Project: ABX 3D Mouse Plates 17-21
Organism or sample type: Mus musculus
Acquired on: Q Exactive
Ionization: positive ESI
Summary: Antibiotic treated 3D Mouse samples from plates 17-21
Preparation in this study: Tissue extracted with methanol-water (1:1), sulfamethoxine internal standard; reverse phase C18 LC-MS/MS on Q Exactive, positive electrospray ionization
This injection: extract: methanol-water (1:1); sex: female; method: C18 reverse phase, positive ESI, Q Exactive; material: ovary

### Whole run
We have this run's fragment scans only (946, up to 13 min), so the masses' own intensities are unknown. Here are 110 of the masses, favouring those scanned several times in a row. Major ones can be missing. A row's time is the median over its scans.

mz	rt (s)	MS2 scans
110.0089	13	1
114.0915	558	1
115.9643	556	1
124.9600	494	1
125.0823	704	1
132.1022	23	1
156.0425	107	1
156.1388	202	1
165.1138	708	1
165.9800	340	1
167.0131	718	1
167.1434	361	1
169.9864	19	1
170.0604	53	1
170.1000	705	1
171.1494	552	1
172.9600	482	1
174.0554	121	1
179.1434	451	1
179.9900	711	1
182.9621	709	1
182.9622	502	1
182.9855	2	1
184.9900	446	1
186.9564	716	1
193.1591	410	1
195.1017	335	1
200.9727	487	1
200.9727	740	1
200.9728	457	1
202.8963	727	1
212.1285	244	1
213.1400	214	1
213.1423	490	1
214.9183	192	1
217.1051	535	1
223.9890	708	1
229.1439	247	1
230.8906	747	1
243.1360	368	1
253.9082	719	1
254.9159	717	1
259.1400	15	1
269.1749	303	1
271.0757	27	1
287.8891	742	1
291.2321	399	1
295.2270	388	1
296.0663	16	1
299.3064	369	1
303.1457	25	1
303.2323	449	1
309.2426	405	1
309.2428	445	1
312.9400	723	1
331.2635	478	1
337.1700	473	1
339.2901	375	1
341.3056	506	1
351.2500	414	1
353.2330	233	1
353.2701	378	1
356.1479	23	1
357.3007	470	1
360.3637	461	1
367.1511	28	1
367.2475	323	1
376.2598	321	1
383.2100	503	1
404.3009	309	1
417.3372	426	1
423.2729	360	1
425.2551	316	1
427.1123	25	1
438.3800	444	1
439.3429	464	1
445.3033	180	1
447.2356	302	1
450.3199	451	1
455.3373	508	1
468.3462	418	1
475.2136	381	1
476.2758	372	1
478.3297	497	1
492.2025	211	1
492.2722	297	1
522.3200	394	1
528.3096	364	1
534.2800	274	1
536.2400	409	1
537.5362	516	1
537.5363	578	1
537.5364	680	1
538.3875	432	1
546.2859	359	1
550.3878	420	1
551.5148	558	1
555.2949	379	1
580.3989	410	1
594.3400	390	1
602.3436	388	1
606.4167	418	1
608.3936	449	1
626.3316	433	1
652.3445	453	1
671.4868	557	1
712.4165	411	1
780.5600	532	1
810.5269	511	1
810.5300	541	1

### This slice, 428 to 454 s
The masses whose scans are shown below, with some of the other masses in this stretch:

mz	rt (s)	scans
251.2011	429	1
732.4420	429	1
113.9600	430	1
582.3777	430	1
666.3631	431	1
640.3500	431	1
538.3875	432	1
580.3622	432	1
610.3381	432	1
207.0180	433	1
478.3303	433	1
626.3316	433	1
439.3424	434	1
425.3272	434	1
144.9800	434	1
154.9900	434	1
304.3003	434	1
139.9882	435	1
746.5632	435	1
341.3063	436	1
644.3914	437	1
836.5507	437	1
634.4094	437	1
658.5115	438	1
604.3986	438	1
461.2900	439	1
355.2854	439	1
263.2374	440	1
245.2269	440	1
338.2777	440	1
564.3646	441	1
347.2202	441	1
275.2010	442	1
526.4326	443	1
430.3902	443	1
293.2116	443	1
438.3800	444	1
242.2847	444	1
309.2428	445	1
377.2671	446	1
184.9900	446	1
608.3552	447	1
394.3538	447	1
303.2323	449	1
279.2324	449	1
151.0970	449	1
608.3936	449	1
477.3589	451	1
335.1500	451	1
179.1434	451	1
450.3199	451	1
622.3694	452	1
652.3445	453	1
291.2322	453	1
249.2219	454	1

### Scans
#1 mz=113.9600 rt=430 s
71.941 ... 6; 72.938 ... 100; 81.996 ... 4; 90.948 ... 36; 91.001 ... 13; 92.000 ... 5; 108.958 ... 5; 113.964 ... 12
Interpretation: Likely inorganic or metal-containing ion. Confidence 0.80.

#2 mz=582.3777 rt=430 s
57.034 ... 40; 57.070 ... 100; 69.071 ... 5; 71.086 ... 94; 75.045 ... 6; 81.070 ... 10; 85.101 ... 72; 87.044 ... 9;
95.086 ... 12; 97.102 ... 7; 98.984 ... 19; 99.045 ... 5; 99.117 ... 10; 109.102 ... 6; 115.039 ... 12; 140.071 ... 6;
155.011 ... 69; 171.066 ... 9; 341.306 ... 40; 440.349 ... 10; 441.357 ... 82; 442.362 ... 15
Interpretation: Losses from the precursor: C2H8NO4P to 441.357. Formula candidates: C28H57NO9P+ 0.71. The first would be C28H56NO9P as [M+H]+. Assuming C28H57NO9P+: fragment formulas: 441.357 C26H49O5+, 341.306 C21H41O3+, 171.066 C8H11O4+, 155.011 C3H8O5P+, 140.071 C7H10NO2+, 115.039 C5H7O3+, 109.102 C8H13+, 99.117 C7H15+, 99.045 C5H7O2+, 98.984 H4O4P+, 97.102 C7H13+, 95.086 C7H11+, 87.044 C4H7O2+, 85.101 C6H13+, 81.070 C6H9+, 75.045 C3H7O2+, 71.086 C5H11+, 69.071 C5H9+, 57.070 C4H9+, 57.034 C3H5O+.

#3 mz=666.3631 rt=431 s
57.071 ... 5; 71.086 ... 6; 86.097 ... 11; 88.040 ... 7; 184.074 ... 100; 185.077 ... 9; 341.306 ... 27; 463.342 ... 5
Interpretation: Tentatively the lipid PS 25:2;O2 (C31H56NO12P, [M+H]+). Confidence 0.84.
Peak assignments:
- 57.071: C4H9+
- 71.086: C5H11+
- 86.097: C5H12N+
- 88.040: C3H6NO2+
- 184.074: C5H15NO4P+
- 341.306: C21H41O3+
- 463.342: C28H47O5+

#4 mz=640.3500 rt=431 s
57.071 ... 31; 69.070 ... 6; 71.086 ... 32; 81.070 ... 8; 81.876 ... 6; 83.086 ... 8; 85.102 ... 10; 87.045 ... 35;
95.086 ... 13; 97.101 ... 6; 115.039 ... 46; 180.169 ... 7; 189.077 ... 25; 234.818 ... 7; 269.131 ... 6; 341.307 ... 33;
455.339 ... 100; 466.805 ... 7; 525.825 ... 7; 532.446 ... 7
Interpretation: The ion is C29H55NO12P+. Confidence 0.97. Likely class: Glycerophospholipids.
Peak assignments:
- 57.071: C4H9+
- 69.070: C5H9+
- 71.086: C5H11+
- 81.070: C6H9+
- 83.086: C6H11+
- 85.102: C6H13+
- 87.045: C4H7O2+
- 95.086: C7H11+
- 97.101: C7H13+
- 115.039: C5H7O3+
- 189.077: C8H13O5+
- 269.131: C14H22O3P+
- 341.307: C21H41O3+
- 455.339: C26H47O6+

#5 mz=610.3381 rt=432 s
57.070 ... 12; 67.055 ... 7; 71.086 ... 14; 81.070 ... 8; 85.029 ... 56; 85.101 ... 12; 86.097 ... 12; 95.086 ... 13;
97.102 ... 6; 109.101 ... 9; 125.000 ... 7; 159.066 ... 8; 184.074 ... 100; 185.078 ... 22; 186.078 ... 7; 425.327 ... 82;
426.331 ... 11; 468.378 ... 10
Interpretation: Tentatively the lipid PS 22:1;O (C28H52NO11P, [M+H]+). Confidence 0.83.
Peak assignments:
- 57.070: C4H9+
- 67.055: C5H7+
- 71.086: C5H11+
- 81.070: C6H9+
- 85.029: C4H5O2+
- 85.101: C6H13+
- 86.097: C5H12N+
- 95.086: C7H11+
- 97.102: C7H13+
- 109.101: C8H13+
- 125.000: C2H6O4P+
- 159.066: C7H11O4+
- 184.074: C5H15NO4P+
- 425.327: C25H45O5+

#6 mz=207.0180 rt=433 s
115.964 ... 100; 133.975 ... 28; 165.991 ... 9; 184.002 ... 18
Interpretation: Likely inorganic or metal-containing ion. Confidence 0.80.

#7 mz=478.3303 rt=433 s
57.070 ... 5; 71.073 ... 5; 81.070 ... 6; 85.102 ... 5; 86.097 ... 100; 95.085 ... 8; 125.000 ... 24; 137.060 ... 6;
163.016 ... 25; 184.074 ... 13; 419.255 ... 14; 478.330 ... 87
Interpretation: Tentatively the lipid LPC 16:0 (C24H50NO7P, [M+H-H2O]+). Confidence 0.69.
Peak assignments:
- 57.070: C4H9+
- 81.070: C6H9+
- 85.102: C6H13+
- 86.097: C5H12N+
- 95.085: C7H11+
- 125.000: C2H6O4P+
- 137.060: C8H9O2+
- 163.016: C5H8O4P+
- 184.074: C5H15NO4P+
- 419.255: C21H40O6P+ loss of C3H9N
- 478.330: precursor

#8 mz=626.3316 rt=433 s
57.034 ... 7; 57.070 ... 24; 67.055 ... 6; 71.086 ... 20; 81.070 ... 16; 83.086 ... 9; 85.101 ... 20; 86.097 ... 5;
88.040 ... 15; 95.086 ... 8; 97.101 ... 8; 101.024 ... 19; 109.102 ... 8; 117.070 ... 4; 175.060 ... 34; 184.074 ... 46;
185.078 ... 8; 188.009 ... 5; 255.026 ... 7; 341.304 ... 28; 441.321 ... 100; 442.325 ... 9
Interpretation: Ion formula probably C28H53NO12P+. Confidence 0.62.
Peak assignments:
- 57.034: C3H5O+
- 57.070: C4H9+
- 67.055: C5H7+
- 71.086: C5H11+
- 81.070: C6H9+
- 83.086: C6H11+
- 85.101: C6H13+
- 86.097: C5H12N+
- 88.040: C3H6NO2+
- 95.086: C7H11+
- 97.101: C7H13+
- 101.024: C4H5O3+
- 109.102: C8H13+
- 117.070: C9H9+
- 175.060: C7H11O5+
- 184.074: C5H15NO4P+
- 441.321: C25H45O6+

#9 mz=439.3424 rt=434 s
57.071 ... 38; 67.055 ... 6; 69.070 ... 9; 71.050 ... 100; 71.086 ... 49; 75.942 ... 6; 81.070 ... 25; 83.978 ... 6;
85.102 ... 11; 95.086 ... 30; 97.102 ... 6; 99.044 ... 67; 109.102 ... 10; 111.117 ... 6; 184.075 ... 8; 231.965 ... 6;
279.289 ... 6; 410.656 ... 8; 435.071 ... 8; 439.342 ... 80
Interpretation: The ion is C26H47O5+. May be an in-source fragment. Confidence 0.97.
Peak assignments:
- 57.071: C4H9+
- 67.055: C5H7+
- 69.070: C5H9+
- 71.050: C4H7O+
- 71.086: C5H11+
- 81.070: C6H9+
- 85.102: C6H13+
- 95.086: C7H11+
- 97.102: C7H13+
- 99.044: C5H7O2+
- 109.102: C8H13+
- 111.117: C8H15+
- 439.342: precursor

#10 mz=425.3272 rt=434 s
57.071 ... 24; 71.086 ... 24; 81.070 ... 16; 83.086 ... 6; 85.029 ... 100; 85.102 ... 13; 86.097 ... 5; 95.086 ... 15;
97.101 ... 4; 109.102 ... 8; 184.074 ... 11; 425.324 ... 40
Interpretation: Ion formula probably C25H45O5+. Confidence 0.64.
Peak assignments:
- 57.071: C4H9+
- 71.086: C5H11+
- 81.070: C6H9+
- 83.086: C6H11+
- 85.029: C4H5O2+
- 85.102: C6H13+
- 95.086: C7H11+
- 97.101: C7H13+
- 109.102: C8H13+
- 425.324: precursor

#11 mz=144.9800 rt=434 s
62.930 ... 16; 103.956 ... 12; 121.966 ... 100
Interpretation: Likely inorganic or metal-containing ion. This scan alone may not settle the call. Confidence 0.77.

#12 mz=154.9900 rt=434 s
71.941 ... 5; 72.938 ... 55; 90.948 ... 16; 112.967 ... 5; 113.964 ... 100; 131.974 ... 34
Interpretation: Likely inorganic or metal-containing ion. Confidence 0.80.

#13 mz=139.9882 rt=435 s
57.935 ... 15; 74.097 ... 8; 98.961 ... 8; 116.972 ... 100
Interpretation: Likely inorganic or metal-containing ion. This scan alone may not settle the call. Confidence 0.78.

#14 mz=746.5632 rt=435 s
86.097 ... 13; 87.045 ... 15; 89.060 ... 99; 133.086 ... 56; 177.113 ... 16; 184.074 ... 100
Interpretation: Fragments with one fitting formula: 133.086 C6H13O3+, 89.060 C4H9O2+, 87.045 C4H7O2+, 86.097 C5H12N+. Commonly read as 133.086 (polyethylene glycol unit), 89.060 (polyethylene glycol unit), though other structures fit.

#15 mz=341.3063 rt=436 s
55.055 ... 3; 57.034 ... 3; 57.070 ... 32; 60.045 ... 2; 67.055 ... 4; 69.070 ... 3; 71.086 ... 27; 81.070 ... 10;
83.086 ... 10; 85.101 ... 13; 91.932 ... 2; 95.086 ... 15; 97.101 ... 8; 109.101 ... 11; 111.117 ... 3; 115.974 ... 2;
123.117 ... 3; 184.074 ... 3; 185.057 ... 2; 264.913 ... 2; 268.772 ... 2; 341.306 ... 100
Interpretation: Probably MG 18:0, C21H42O4, as [M+H-H2O]+. Confidence 0.80.
Peak assignments:
- 55.055: C4H7+
- 57.034: C3H5O+
- 57.070: C4H9+
- 67.055: C5H7+
- 69.070: C5H9+
- 71.086: C5H11+
- 81.070: C6H9+
- 83.086: C6H11+
- 85.101: C6H13+
- 95.086: C7H11+
- 97.101: C7H13+
- 109.101: C8H13+
- 111.117: C8H15+
- 123.117: C9H15+
- 341.306: precursor

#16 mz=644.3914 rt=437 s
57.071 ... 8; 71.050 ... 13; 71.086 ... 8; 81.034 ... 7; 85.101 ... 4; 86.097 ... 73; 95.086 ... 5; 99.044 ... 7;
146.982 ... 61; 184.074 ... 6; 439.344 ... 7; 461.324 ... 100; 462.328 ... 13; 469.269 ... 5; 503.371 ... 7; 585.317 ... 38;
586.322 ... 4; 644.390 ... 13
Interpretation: The ion is C31H60NNaO9P+. Confidence 1.00. Likely class: Glycerophospholipids.
Peak assignments:
- 57.071: C4H9+
- 71.050: C4H7O+
- 71.086: C5H11+
- 81.034: C5H5O+
- 85.101: C6H13+
- 86.097: C5H12N+
- 95.086: C7H11+
- 99.044: C5H7O2+
- 146.982: C2H5NaO4P+
- 439.344: C26H47O5+
- 461.324: C26H46NaO5+
- 469.269: C23H43NaO6P+
- 503.371: C29H52NaO5+
- 585.317: C28H51NaO9P+ loss of C3H9N
- 644.390: precursor

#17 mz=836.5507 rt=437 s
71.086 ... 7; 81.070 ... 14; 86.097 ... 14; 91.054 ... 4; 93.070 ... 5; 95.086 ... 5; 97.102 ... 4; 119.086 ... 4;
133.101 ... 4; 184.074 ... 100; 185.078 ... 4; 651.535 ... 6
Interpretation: Fragments with one fitting formula: 95.086 C7H11+, 86.097 C5H12N+, 81.070 C6H9+, 71.086 C5H11+.

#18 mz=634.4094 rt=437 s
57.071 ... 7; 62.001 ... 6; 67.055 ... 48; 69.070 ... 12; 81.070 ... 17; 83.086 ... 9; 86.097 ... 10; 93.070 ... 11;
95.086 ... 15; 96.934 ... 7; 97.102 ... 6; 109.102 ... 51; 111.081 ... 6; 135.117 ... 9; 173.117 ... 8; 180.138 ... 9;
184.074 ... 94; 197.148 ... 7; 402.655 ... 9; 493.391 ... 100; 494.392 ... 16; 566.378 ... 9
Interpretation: The ion is C32H61NO9P+. Confidence 0.96. Likely class: Glycerophospholipids.
Peak assignments:
- 57.071: C4H9+
- 67.055: C5H7+
- 69.070: C5H9+
- 81.070: C6H9+
- 83.086: C6H11+
- 86.097: C5H12N+
- 93.070: C7H9+
- 95.086: C7H11+
- 97.102: C7H13+
- 109.102: C8H13+
- 111.081: C7H11O+
- 135.117: C10H15+
- 173.117: C9H17O3+
- 180.138: C11H18NO+
- 184.074: C5H15NO4P+
- 493.391: C30H53O5+

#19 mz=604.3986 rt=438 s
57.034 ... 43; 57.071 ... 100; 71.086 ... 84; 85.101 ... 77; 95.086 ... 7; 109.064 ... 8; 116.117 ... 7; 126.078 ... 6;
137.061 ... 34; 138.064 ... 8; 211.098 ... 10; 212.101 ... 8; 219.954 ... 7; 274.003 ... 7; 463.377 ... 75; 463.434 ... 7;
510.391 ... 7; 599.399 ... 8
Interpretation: Lipid: PE 26:2 (C31H58NO8P, [M+H]+). Only the total of carbons and double bonds is known.
Peak assignments:
- 57.034: C3H5O+
- 57.071: C4H9+
- 71.086: C5H11+
- 85.101: C6H13+
- 95.086: C7H11+
- 137.061: C8H9O2+

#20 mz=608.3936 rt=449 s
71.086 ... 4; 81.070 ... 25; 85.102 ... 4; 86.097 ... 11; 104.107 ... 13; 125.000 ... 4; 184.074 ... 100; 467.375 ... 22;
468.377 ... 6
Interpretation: The ion is C30H59NO9P+. Confidence 0.97. Likely class: Glycerophospholipids.
Peak assignments:
- 71.086: C5H11+
- 81.070: C6H9+
- 85.102: C6H13+
- 86.097: C5H12N+
- 104.107: C5H14NO+
- 125.000: C2H6O4P+
- 184.074: C5H15NO4P+
- 467.375: C28H51O5+

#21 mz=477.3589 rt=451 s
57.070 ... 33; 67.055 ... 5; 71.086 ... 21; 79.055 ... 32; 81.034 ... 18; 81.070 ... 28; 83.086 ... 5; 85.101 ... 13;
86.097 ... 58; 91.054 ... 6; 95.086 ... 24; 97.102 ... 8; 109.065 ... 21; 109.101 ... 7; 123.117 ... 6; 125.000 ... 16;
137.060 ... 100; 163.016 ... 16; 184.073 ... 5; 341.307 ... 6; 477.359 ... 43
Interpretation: Fragments with one fitting formula: 123.117 C9H15+, 109.101 C8H13+, 109.065 C7H9O+, 97.102 C7H13+, 95.086 C7H11+, 91.054 C7H7+, 86.097 C5H12N+, 85.101 C6H13+, 83.086 C6H11+, 81.070 C6H9+, 81.034 C5H5O+, 79.055 C6H7+, 71.086 C5H11+, 67.055 C5H7+, 57.070 C4H9+.

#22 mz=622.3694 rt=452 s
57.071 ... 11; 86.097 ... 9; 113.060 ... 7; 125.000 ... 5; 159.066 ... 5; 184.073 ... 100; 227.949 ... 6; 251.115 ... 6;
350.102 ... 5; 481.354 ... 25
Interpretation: Fragments with one fitting formula: 113.060 C6H9O2+, 86.097 C5H12N+, 57.071 C4H9+.

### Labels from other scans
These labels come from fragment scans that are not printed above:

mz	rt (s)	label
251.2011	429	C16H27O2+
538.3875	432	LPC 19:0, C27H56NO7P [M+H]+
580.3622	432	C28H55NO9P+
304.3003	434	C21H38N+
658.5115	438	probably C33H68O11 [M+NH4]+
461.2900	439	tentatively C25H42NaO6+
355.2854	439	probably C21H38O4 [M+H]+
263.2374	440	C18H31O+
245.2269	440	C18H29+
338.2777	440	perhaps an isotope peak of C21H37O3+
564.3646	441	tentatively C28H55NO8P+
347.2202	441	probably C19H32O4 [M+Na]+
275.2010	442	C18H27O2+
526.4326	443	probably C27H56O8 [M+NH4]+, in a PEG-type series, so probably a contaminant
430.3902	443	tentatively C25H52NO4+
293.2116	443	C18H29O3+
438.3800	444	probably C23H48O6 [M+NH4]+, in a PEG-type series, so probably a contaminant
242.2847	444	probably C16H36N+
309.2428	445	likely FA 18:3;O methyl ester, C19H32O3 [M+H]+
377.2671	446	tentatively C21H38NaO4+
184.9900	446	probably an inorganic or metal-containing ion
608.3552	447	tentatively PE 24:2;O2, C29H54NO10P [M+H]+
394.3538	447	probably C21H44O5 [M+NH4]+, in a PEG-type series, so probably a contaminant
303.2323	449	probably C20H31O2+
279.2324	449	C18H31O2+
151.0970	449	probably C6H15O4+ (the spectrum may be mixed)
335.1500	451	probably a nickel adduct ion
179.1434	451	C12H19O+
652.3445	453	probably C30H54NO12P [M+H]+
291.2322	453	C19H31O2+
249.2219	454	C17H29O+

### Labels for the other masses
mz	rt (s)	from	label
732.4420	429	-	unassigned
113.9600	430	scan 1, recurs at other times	probably an inorganic or metal-containing ion (perhaps background, or a peak's tail)
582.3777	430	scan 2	unassigned
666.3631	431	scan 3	tentatively PS 25:2;O2, C31H56NO12P [M+H]+
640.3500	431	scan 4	C29H55NO12P+
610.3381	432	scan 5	tentatively PS 22:1;O, C28H52NO11P [M+H]+
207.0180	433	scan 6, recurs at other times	probably an inorganic or metal-containing ion (perhaps background, or a peak's tail)
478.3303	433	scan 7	tentatively LPC 16:0, C24H50NO7P [M+H-H2O]+
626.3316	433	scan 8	tentatively C28H53NO12P+
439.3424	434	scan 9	C26H47O5+
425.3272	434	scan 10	tentatively C25H45O5+
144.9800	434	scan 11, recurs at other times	probably an inorganic or metal-containing ion (perhaps background, or a peak's tail)
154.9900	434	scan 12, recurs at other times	probably an inorganic or metal-containing ion (perhaps background, or a peak's tail)
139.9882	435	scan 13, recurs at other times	probably an inorganic or metal-containing ion (perhaps background, or a peak's tail)
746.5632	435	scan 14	unassigned
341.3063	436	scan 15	likely MG 18:0, C21H42O4 [M+H-H2O]+
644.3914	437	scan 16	C31H60NNaO9P+
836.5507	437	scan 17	unassigned
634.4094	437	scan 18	C32H61NO9P+
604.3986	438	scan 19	PE 26:2, C31H58NO8P [M+H]+
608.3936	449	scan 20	C30H59NO9P+
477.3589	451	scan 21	unassigned
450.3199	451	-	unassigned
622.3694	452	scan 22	unassigned